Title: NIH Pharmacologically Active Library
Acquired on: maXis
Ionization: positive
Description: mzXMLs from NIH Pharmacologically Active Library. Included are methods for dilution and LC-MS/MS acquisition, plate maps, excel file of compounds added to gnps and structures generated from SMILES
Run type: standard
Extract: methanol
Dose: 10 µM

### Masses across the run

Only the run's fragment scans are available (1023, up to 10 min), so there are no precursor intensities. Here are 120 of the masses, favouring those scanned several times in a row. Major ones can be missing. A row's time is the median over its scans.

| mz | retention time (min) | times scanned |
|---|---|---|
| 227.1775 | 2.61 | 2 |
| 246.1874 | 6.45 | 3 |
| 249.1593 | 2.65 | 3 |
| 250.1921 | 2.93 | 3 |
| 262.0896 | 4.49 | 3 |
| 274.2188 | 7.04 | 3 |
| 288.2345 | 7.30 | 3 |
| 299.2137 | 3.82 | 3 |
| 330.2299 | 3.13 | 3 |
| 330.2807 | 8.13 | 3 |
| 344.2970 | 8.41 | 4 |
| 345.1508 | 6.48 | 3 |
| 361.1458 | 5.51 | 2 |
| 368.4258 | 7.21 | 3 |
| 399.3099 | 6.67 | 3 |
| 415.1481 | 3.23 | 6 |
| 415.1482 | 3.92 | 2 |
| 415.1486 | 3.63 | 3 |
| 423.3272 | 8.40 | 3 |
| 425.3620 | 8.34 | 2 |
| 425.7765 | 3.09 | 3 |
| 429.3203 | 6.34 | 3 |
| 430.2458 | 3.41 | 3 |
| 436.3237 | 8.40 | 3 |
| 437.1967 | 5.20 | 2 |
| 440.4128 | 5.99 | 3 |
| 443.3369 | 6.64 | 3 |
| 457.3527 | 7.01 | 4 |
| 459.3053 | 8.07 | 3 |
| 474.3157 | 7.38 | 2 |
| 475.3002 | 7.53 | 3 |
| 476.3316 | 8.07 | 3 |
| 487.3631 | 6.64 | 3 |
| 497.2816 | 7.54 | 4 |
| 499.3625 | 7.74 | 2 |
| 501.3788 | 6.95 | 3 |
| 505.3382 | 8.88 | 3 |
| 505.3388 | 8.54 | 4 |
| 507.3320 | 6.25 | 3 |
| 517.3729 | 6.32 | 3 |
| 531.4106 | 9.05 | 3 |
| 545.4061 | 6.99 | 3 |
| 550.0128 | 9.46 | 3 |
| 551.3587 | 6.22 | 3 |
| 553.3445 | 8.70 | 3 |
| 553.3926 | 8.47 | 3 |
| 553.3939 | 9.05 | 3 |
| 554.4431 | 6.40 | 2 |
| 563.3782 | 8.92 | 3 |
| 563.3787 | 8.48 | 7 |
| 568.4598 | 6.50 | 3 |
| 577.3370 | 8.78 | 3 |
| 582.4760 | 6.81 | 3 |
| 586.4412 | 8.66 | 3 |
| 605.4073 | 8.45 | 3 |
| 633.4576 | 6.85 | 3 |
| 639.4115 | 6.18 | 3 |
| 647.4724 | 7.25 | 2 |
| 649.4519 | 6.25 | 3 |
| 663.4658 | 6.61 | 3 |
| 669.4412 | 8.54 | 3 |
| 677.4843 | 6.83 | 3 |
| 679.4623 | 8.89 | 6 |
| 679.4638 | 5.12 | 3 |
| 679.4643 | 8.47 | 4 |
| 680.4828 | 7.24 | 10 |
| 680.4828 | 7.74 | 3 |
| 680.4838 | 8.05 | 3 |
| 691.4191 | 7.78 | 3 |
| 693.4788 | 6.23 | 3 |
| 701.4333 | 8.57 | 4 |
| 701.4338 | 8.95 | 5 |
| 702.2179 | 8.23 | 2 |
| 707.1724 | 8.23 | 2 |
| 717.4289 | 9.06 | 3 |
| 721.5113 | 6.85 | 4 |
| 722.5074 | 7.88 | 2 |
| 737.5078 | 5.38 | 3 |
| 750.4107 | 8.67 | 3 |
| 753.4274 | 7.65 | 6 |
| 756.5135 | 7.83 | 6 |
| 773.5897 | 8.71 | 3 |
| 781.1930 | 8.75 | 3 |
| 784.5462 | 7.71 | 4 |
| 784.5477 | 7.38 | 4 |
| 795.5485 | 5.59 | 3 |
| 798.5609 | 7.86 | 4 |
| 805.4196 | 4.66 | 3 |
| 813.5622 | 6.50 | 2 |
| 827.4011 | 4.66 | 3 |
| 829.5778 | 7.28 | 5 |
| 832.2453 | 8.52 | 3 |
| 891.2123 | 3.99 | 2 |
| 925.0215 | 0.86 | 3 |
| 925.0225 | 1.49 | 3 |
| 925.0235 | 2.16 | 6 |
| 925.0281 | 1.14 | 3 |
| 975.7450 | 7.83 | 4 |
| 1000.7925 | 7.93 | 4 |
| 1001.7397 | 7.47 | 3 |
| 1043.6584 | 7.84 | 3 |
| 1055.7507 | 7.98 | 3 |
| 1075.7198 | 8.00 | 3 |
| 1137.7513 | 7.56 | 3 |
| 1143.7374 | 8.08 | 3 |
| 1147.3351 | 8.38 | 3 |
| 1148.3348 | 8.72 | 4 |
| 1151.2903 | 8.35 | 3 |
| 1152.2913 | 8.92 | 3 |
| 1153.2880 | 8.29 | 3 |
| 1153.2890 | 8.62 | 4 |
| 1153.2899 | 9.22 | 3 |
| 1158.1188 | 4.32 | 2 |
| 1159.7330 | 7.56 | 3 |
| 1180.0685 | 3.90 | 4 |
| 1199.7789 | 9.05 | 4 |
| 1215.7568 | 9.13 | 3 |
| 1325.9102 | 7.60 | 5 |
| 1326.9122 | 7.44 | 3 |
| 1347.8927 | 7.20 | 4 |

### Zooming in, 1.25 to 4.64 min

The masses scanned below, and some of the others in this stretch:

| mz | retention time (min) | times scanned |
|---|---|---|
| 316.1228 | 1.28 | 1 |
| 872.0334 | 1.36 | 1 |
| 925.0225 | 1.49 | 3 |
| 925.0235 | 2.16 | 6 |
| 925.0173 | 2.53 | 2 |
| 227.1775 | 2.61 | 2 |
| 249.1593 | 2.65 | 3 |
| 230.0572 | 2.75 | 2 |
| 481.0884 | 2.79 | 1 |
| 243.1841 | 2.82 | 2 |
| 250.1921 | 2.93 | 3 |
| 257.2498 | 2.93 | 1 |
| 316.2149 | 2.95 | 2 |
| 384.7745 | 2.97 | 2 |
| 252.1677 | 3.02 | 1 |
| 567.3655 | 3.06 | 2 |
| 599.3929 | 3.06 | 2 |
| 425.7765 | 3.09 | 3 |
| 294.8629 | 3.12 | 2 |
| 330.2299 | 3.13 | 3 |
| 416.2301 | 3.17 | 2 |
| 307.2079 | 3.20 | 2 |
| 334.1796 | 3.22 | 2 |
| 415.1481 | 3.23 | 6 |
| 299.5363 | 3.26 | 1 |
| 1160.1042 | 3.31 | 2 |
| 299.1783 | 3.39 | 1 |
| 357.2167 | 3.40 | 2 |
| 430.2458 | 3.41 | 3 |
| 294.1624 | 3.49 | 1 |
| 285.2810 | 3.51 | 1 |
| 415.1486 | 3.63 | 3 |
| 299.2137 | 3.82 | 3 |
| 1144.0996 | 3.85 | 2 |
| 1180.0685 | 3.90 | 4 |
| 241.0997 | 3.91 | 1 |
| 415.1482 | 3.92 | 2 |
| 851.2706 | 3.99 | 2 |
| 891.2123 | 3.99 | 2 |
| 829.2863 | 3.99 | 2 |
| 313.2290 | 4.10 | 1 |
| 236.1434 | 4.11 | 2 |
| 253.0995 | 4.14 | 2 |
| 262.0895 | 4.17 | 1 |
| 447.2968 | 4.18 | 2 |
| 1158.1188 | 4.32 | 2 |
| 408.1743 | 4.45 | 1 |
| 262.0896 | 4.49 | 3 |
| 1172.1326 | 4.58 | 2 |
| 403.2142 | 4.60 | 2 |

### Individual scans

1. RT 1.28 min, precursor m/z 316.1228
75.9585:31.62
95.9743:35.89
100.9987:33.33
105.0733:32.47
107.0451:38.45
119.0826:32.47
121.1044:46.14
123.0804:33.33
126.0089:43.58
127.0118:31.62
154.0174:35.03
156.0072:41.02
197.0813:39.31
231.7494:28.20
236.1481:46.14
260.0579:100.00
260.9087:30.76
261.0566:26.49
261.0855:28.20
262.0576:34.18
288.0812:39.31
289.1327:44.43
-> Likely Bumetrizole, Cc1cc(-n2nc3ccc(Cl)cc3n2)c(O)c(C(C)(C)C)c1 (C17H18ClN3O, [M+H]+). Much of the strong signal is not assigned to this ion.

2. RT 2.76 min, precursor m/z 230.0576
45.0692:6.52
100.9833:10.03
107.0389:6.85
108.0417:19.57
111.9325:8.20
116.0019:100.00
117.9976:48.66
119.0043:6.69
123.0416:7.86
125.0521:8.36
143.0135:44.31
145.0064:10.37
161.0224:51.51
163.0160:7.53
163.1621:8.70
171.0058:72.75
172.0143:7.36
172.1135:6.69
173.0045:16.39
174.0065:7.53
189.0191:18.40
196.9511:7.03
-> Tentatively Amiloride, NC(N)=NC(=O)c1nc(Cl)c(N)nc1N (C6H8ClN7O, [M+H]+). Estimated probability 0.52. Likely class: Diazines.
Fragment ions: 161.0224 C4H6ClN4O+; 171.0058 C5H4ClN4O+
Ranked candidates for C6H8ClN7O [M+H]+: Amiloride, NC(N)=NC(=O)c1nc(Cl)c(N)nc1N (0.52); N=NCNC(=O)c1nc(Cl)c(N)nc1N (0.07); other (0.41)

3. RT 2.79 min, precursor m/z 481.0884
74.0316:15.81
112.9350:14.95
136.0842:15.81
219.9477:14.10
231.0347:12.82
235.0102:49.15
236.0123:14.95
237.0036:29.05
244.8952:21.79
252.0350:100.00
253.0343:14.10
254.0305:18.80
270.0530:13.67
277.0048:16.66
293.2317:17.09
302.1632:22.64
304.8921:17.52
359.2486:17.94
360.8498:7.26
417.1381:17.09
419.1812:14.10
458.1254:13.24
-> Elutes with scan 2, and the two masses fit one molecule, C6H8ClN7O, as [M+H]+ there and [2M+Na]+ here. [2M+Na]+ of C6H8ClN7O; probably Amiloride, NC(N)=NC(=O)c1nc(Cl)c(N)nc1N or a near isomer. Estimated probability 0.86. Likely class: Diazines. This ion alone may not settle the call.

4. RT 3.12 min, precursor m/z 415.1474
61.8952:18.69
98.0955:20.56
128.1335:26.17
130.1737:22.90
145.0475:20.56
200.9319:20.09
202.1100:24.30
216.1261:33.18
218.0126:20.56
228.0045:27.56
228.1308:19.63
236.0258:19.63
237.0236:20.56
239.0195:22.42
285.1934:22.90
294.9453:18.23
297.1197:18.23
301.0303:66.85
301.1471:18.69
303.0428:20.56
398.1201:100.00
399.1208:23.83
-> C17H20F6N2O3, seen as [M+H]+; assigned to flecainide, O=C(NCC1CCCCN1)c1cc(OCC(F)(F)F)ccc1OCC(F)(F)F. Estimated probability 1.00.
Fragment ions: 98.0955 C6H12N+; 145.0475 C4H8F3O2+; 301.0303 C11H7F6O3+; 303.0428 C11H9F6O3+; 398.1201 C17H18F6NO3+
Ranked candidates for C17H20F6N2O3 [M+H]+: flecainide, O=C(NCC1CCCCN1)c1cc(OCC(F)(F)F)ccc1OCC(F)(F)F (1.00); other (0.00)

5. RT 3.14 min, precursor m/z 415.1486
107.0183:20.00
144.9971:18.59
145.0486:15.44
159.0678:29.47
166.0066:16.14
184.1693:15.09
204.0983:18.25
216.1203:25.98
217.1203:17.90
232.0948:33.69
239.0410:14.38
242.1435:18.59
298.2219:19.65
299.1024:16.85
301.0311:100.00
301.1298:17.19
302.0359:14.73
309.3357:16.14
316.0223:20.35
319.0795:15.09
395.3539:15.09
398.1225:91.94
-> C17H20F6N2O3, seen as [M+H]+; assigned to flecainide, O=C(NCC1CCCCN1)c1cc(OCC(F)(F)F)ccc1OCC(F)(F)F. Estimated probability 1.00.
Fragment ions: 145.0486 C4H8F3O2+; 204.0983 C10H13F3N+; 239.0410 C8H7F4N2O2+
Ranked candidates for C17H20F6N2O3 [M+H]+: flecainide, O=C(NCC1CCCCN1)c1cc(OCC(F)(F)F)ccc1OCC(F)(F)F (1.00); other (0.00)

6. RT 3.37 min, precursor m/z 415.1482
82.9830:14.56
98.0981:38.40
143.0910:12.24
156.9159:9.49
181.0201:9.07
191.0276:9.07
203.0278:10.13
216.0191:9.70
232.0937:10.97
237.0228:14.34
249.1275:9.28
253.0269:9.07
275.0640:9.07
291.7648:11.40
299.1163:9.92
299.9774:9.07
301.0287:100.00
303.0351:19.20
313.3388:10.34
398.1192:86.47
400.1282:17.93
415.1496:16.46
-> C17H20F6N2O3, seen as [M+H]+; assigned to flecainide, O=C(NCC1CCCCN1)c1cc(OCC(F)(F)F)ccc1OCC(F)(F)F. Estimated probability 1.00. Likely class: Benzene and substituted derivatives.
Fragment ions: 275.0640 C11H10F3N2O3+; 301.0287 C11H7F6O3+; 398.1192 C17H18F6NO3+
Ranked candidates for C17H20F6N2O3 [M+H]+: flecainide, O=C(NCC1CCCCN1)c1cc(OCC(F)(F)F)ccc1OCC(F)(F)F (1.00); other (0.00)

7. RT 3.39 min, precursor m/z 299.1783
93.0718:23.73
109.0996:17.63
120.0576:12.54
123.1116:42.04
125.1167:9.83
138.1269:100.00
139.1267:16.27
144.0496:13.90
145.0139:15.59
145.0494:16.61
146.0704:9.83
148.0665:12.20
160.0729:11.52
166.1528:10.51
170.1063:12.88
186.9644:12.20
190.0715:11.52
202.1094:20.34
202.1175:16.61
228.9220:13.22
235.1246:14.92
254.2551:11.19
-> Ion formula probably C18H23N2O2+. Estimated probability 0.75. Likely class: Indoles and derivatives.
Fragment ions: 109.0996 C8H13+; 138.1269 C9H16N+; 235.1246 C16H15N2+

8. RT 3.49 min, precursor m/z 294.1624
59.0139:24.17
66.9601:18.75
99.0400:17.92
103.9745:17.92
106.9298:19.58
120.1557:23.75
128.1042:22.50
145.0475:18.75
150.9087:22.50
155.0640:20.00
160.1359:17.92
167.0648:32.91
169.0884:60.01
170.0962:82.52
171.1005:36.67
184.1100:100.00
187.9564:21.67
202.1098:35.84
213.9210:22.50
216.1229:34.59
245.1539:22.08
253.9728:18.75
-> Tentatively ondansetron, Cc1nccn1CC1CCc2c(c3ccccc3n2C)C1=O (C18H19N3O, [M+H]+). Much of the strong signal is not assigned to this ion.

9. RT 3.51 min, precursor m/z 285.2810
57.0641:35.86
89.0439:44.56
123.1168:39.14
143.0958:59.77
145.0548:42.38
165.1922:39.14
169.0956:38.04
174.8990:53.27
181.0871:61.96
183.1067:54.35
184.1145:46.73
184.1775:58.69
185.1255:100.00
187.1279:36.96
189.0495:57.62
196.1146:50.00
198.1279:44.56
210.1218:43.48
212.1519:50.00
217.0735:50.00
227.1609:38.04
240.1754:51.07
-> Ion formula probably C18H37O2+. This scan alone may not settle the call. Much of the strong signal is not assigned to this ion.

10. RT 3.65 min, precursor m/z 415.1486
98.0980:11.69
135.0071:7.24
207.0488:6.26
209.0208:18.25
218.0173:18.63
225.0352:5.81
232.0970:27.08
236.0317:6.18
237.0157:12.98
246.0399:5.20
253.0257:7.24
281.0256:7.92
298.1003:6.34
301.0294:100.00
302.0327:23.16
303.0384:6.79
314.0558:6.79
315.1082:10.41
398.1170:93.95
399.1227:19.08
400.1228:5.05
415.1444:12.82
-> Tentatively flecainide, O=C(NCC1CCCCN1)c1cc(OCC(F)(F)F)ccc1OCC(F)(F)F (C17H20F6N2O3, [M+H]+). Estimated probability 0.61. Likely class: Benzene and substituted derivatives.
Fragment ions: 98.0980 C6H12N+; 232.0970 C8H14F4NO2+; 237.0157 C9H5F4O3+; 298.1003 C13H14F6N+; 301.0294 C11H7F6O3+; 398.1170 C17H18F6NO3+; 415.1444 C17H21F6N2O3+ precursor
Ranked candidates for C17H20F6N2O3 [M+H]+: flecainide, O=C(NCC1CCCCN1)c1cc(OCC(F)(F)F)ccc1OCC(F)(F)F (0.61); NCC1CCCCN1C(=O)c1cc(OCC(F)(F)F)ccc1OCC(F)(F)F (in silico) (0.08); other (0.31)

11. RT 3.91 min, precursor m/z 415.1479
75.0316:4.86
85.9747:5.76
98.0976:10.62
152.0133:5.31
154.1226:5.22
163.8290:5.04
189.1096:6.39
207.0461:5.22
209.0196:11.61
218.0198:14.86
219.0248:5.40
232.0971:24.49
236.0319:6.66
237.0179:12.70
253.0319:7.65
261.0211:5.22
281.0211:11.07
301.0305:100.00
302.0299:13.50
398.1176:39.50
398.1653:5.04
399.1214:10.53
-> Tentatively flecainide, O=C(NCC1CCCCN1)c1cc(OCC(F)(F)F)ccc1OCC(F)(F)F (C17H20F6N2O3, [M+H]+). Estimated probability 0.59. Likely class: Benzene and substituted derivatives.
Fragment ions: 98.0976 C6H12N+; 154.1226 C9H16NO+; 189.1096 C10H15F2O+; 207.0461 C11H8FO3+; 232.0971 C8H14F4NO2+; 237.0179 C9H5F4O3+; 281.0211 C11H6F5O3+; 301.0305 C11H7F6O3+; 398.1176 C17H18F6NO3+
Ranked candidates for C17H20F6N2O3 [M+H]+: flecainide, O=C(NCC1CCCCN1)c1cc(OCC(F)(F)F)ccc1OCC(F)(F)F (0.59); NCC1CCCCN1C(=O)c1cc(OCC(F)(F)F)ccc1OCC(F)(F)F (in silico) (0.08); other (0.33)

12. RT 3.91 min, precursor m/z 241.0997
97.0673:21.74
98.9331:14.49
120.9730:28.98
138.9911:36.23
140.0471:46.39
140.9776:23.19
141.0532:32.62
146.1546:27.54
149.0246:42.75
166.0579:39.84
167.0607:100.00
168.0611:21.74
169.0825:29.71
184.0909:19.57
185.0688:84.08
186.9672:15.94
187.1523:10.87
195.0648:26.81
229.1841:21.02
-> Ion formula probably C14H13N2O2+. This scan alone may not settle the call. Much of the strong signal is not assigned to this ion.

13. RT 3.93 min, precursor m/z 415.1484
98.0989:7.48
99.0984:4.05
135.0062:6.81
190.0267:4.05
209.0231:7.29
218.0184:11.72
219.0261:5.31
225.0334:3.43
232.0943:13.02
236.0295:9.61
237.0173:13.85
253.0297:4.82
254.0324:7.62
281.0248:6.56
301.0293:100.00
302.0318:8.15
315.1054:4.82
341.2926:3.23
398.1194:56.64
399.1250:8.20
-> Tentatively flecainide, O=C(NCC1CCCCN1)c1cc(OCC(F)(F)F)ccc1OCC(F)(F)F (C17H20F6N2O3, [M+H]+). Estimated probability 0.61. Likely class: Benzene and substituted derivatives.
Fragment ions: 236.0295 C9H6F4NO2+; 237.0173 C9H5F4O3+; 281.0248 C11H6F5O3+; 301.0293 C11H7F6O3+; 398.1194 C17H18F6NO3+
Ranked candidates for C17H20F6N2O3 [M+H]+: flecainide, O=C(NCC1CCCCN1)c1cc(OCC(F)(F)F)ccc1OCC(F)(F)F (0.61); NCC1CCCCN1C(=O)c1cc(OCC(F)(F)F)ccc1OCC(F)(F)F (in silico) (0.08); other (0.31)

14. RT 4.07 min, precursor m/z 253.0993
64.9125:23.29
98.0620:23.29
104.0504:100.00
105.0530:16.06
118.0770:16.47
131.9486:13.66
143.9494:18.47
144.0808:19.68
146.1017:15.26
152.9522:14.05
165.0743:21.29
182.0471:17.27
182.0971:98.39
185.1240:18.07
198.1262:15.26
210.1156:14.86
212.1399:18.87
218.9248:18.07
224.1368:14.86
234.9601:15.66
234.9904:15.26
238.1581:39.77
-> Tentatively phenytoin, O=C1NC(=O)C(c2ccccc2)(c2ccccc2)N1 (C15H12N2O2, [M+H]+). Much of the strong signal is not assigned to this ion.

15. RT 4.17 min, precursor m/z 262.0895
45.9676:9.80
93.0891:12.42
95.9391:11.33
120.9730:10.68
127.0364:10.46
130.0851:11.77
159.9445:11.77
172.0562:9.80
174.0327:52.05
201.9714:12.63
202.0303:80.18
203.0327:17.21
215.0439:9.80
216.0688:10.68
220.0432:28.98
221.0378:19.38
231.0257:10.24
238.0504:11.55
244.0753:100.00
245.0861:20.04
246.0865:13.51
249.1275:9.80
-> C14H12FNO3, seen as [M+H]+; assigned to Flumequine, CC1CCc2cc(F)cc3c(=O)c(C(=O)O)cn1c23. Estimated probability 1.00. Likely class: Quinolines and derivatives.
Fragment ions: 172.0562 C11H7FN+; 202.0303 C11H5FNO2+; 244.0753 C14H11FNO2+
Ranked candidates for C14H12FNO3 [M+H]+: Flumequine, CC1CCc2cc(F)cc3c(=O)c(C(=O)O)cn1c23 (1.00); other (0.00)

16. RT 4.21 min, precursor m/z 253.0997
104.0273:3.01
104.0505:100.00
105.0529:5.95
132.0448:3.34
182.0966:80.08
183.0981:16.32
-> Tentatively phenytoin, O=C1NC(=O)C(c2ccccc2)(c2ccccc2)N1 (C15H12N2O2, [M+H]+). Estimated probability 0.70.
Fragment ions: 104.0505 C7H6N+; 182.0966 C13H12N+
Ranked candidates for C15H12N2O2 [M+H]+: phenytoin, O=C1NC(=O)C(c2ccccc2)(c2ccccc2)N1 (0.70); 5-imino-4,4-diphenyl-1,3-oxazolidin-2-one, N=C1OC(=O)NC1(c1ccccc1)c1ccccc1 (0.07); 5,5-diphenylpyrazolidine-3,4-dione, O=C1NNC(c2ccccc2)(c2ccccc2)C1=O (0.06); 6,6-diphenyl-4H-1,3,4-oxadiazin-5-one, O=C1NN=COC1(c1ccccc1)c1ccccc1 (0.04); other (0.13)

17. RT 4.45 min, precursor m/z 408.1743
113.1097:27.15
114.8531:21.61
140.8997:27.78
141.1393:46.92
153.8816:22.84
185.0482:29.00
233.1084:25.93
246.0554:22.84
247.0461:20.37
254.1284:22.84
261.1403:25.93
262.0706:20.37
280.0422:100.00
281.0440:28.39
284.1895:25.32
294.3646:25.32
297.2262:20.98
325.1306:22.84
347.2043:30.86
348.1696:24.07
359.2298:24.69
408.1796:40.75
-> C21H24F3N3S, seen as [M+H]+; assigned to Trifluoperazine, CN1CCN(CCCN2c3ccccc3Sc3ccc(C(F)(F)F)cc32)CC1.

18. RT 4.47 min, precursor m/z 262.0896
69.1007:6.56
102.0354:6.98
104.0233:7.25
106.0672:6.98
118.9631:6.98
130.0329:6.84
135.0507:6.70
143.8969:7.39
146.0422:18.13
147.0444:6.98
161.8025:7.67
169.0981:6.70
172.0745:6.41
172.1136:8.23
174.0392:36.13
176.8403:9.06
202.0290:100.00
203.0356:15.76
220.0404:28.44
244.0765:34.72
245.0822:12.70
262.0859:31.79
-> C14H12FNO3, seen as [M+H]+; assigned to Flumequine, CC1CCc2cc(F)cc3c(=O)c(C(=O)O)cn1c23. Estimated probability 0.99. Likely class: Quinolines and derivatives.
Fragment ions: 202.0290 C11H5FNO2+; 220.0404 C11H7FNO3+; 244.0765 C14H11FNO2+; 262.0859 C14H13FNO3+ precursor
Ranked candidates for C14H12FNO3 [M+H]+: Flumequine, CC1CCc2cc(F)cc3c(=O)c(C(=O)O)cn1c23 (0.99); other (0.01)

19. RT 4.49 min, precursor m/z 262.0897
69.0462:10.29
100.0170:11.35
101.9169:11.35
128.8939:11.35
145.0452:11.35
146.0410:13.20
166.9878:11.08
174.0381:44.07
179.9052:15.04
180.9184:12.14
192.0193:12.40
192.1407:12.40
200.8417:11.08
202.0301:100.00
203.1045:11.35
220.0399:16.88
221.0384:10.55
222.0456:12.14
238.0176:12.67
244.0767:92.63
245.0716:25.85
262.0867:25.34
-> Tentatively Flumequine, CC1CCc2cc(F)cc3c(=O)c(C(=O)O)cn1c23 (C14H12FNO3, [M+H]+). Estimated probability 0.58. Likely class: Quinolines and derivatives.
Fragment ions: 145.0452 C10H6F+; 146.0410 C9H5FN+; 202.0301 C11H5FNO2+; 220.0399 C11H7FNO3+; 244.0767 C14H11FNO2+; 262.0867 C14H13FNO3+ precursor
Ranked candidates for C14H12FNO3 [M+H]+: Flumequine, CC1CCc2cc(F)cc3c(=O)c(C(=O)O)cn1c23 (0.58); other (0.42)

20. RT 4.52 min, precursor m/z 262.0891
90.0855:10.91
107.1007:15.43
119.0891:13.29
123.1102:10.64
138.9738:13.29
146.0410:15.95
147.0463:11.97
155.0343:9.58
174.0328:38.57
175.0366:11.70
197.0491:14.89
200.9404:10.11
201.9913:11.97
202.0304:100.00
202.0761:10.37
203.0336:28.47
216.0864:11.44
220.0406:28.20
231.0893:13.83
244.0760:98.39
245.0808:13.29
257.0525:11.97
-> Tentatively Flumequine, CC1CCc2cc(F)cc3c(=O)c(C(=O)O)cn1c23 (C14H12FNO3, [M+H]+). Estimated probability 0.60. Likely class: Quinolines and derivatives.
Fragment ions: 146.0410 C9H5FN+; 147.0463 C6H8FO3+; 202.0304 C11H5FNO2+; 220.0406 C11H7FNO3+; 244.0760 C14H11FNO2+
Ranked candidates for C14H12FNO3 [M+H]+: Flumequine, CC1CCc2cc(F)cc3c(=O)c(C(=O)O)cn1c23 (0.60); CC1CCc2c(F)ccc3c(=O)c(C(=O)O)cn1c23 (0.03); other (0.37)

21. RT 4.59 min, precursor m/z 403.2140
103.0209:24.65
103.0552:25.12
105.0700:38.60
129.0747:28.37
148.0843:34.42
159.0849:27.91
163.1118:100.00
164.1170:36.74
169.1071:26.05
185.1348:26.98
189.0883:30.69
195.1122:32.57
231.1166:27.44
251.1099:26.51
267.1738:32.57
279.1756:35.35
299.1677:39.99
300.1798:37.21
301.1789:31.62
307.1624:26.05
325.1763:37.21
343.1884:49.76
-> Tentatively Cortisone acetate, CC(=O)OCC(=O)C1(O)CCC2C3CCC4=CC(=O)CCC4(C)C3C(=O)CC21C (C23H30O6, [M+H]+). Much of the strong signal is not assigned to this ion.

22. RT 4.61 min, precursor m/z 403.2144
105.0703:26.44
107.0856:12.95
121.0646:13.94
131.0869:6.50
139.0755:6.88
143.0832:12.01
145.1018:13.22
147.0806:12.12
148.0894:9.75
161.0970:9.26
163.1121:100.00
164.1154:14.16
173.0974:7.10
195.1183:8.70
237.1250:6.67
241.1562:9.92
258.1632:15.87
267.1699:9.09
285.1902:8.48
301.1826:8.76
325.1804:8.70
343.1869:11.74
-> [M+H]+ of C23H30O6; a weak lead is Cortisone acetate, CC(=O)OCC(=O)C1(O)CCC2C3CCC4=CC(=O)CCC4(C)C3C(=O)CC21C or something close to it. Estimated probability 0.56. Likely class: Steroids and steroid derivatives.
Fragment ions: 105.0703 C8H9+; 107.0856 C8H11+; 121.0646 C8H9O+; 131.0869 C10H11+; 139.0755 C8H11O2+; 143.0832 C11H11+; 145.1018 C11H13+; 147.0806 C10H11O+; 161.0970 C11H13O+; 163.1121 C11H15O+; 173.0974 C12H13O+; 195.1183 C15H15+; 237.1250 C17H17O+; 241.1562 C17H21O+; 325.1804 C21H25O3+; 343.1869 C21H27O4+
Ranked candidates for C23H30O6 [M+H]+: Cortisone acetate, CC(=O)OCC(=O)C1(O)CCC2C3CCC4=CC(=O)CCC4(C)C3C(=O)CC21C (0.17); CC(=O)OCC(=O)C1(O)CCC2C3CCC4CC(=O)C=CC4(C)C3C(=O)CC21C (0.09); other (0.74)

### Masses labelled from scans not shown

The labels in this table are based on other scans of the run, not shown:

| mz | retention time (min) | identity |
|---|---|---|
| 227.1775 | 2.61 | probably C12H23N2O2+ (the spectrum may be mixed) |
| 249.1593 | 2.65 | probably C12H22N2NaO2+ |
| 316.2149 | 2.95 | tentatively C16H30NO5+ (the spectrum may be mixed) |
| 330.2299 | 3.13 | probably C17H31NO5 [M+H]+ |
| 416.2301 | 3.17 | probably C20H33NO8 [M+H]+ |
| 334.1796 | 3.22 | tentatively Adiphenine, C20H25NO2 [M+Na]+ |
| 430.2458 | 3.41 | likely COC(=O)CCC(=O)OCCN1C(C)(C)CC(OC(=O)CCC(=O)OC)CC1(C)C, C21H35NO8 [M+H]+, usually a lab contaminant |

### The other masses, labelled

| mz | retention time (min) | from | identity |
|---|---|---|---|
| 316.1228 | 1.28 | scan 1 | likely Bumetrizole, C17H18ClN3O [M+H]+ (the spectrum may be mixed), usually a lab contaminant |
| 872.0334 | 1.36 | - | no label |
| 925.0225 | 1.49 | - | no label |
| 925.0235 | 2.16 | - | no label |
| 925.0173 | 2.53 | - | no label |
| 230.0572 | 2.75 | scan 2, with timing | probably [M+H]+ of the molecule that gives 481.0884 (likely Amiloride or an isomer) |
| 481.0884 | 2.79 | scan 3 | likely Amiloride or an isomer, C6H8ClN7O [2M+Na]+ |
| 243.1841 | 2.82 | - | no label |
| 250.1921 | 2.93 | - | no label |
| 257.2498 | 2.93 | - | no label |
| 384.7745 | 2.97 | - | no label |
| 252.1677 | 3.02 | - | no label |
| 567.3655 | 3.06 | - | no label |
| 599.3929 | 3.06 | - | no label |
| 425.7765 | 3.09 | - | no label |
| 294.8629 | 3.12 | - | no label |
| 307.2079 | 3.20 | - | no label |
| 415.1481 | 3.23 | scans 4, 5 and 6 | flecainide, C17H20F6N2O3 [M+H]+ |
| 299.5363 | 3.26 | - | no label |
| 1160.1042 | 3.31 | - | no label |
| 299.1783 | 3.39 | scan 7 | tentatively C18H23N2O2+ |
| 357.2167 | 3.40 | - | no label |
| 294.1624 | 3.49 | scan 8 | tentatively ondansetron, C18H19N3O [M+H]+ (the spectrum may be mixed) |
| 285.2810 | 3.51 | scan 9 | tentatively C18H37O2+ (the spectrum may be mixed) |
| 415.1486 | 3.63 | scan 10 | tentatively flecainide, C17H20F6N2O3 [M+H]+ |
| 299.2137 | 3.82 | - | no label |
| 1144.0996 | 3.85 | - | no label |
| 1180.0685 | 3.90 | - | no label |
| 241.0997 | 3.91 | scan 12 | tentatively C14H13N2O2+ (the spectrum may be mixed) |
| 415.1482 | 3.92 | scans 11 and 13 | tentatively flecainide, C17H20F6N2O3 [M+H]+ |
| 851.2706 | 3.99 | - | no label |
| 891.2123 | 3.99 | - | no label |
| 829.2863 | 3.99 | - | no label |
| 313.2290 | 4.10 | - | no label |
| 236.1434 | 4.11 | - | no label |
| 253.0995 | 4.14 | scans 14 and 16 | tentatively phenytoin, C15H12N2O2 [M+H]+ (the spectrum may be mixed) |
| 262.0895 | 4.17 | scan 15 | Flumequine, C14H12FNO3 [M+H]+ |
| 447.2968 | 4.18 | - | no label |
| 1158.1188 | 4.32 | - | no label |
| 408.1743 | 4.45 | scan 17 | likely Trifluoperazine, C21H24F3N3S [M+H]+ |
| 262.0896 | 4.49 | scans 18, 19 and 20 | Flumequine, C14H12FNO3 [M+H]+ |
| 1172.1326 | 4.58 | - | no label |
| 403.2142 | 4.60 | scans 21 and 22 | tentatively Cortisone acetate, C23H30O6 [M+H]+ (the spectrum may be mixed) |

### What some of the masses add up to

- At 2.79 min, 2 masses probably come from one molecule, likely Amiloride or an isomer (C6H8ClN7O): 481.0884 [2M+Na]+ and 230.0572 [M+H]+.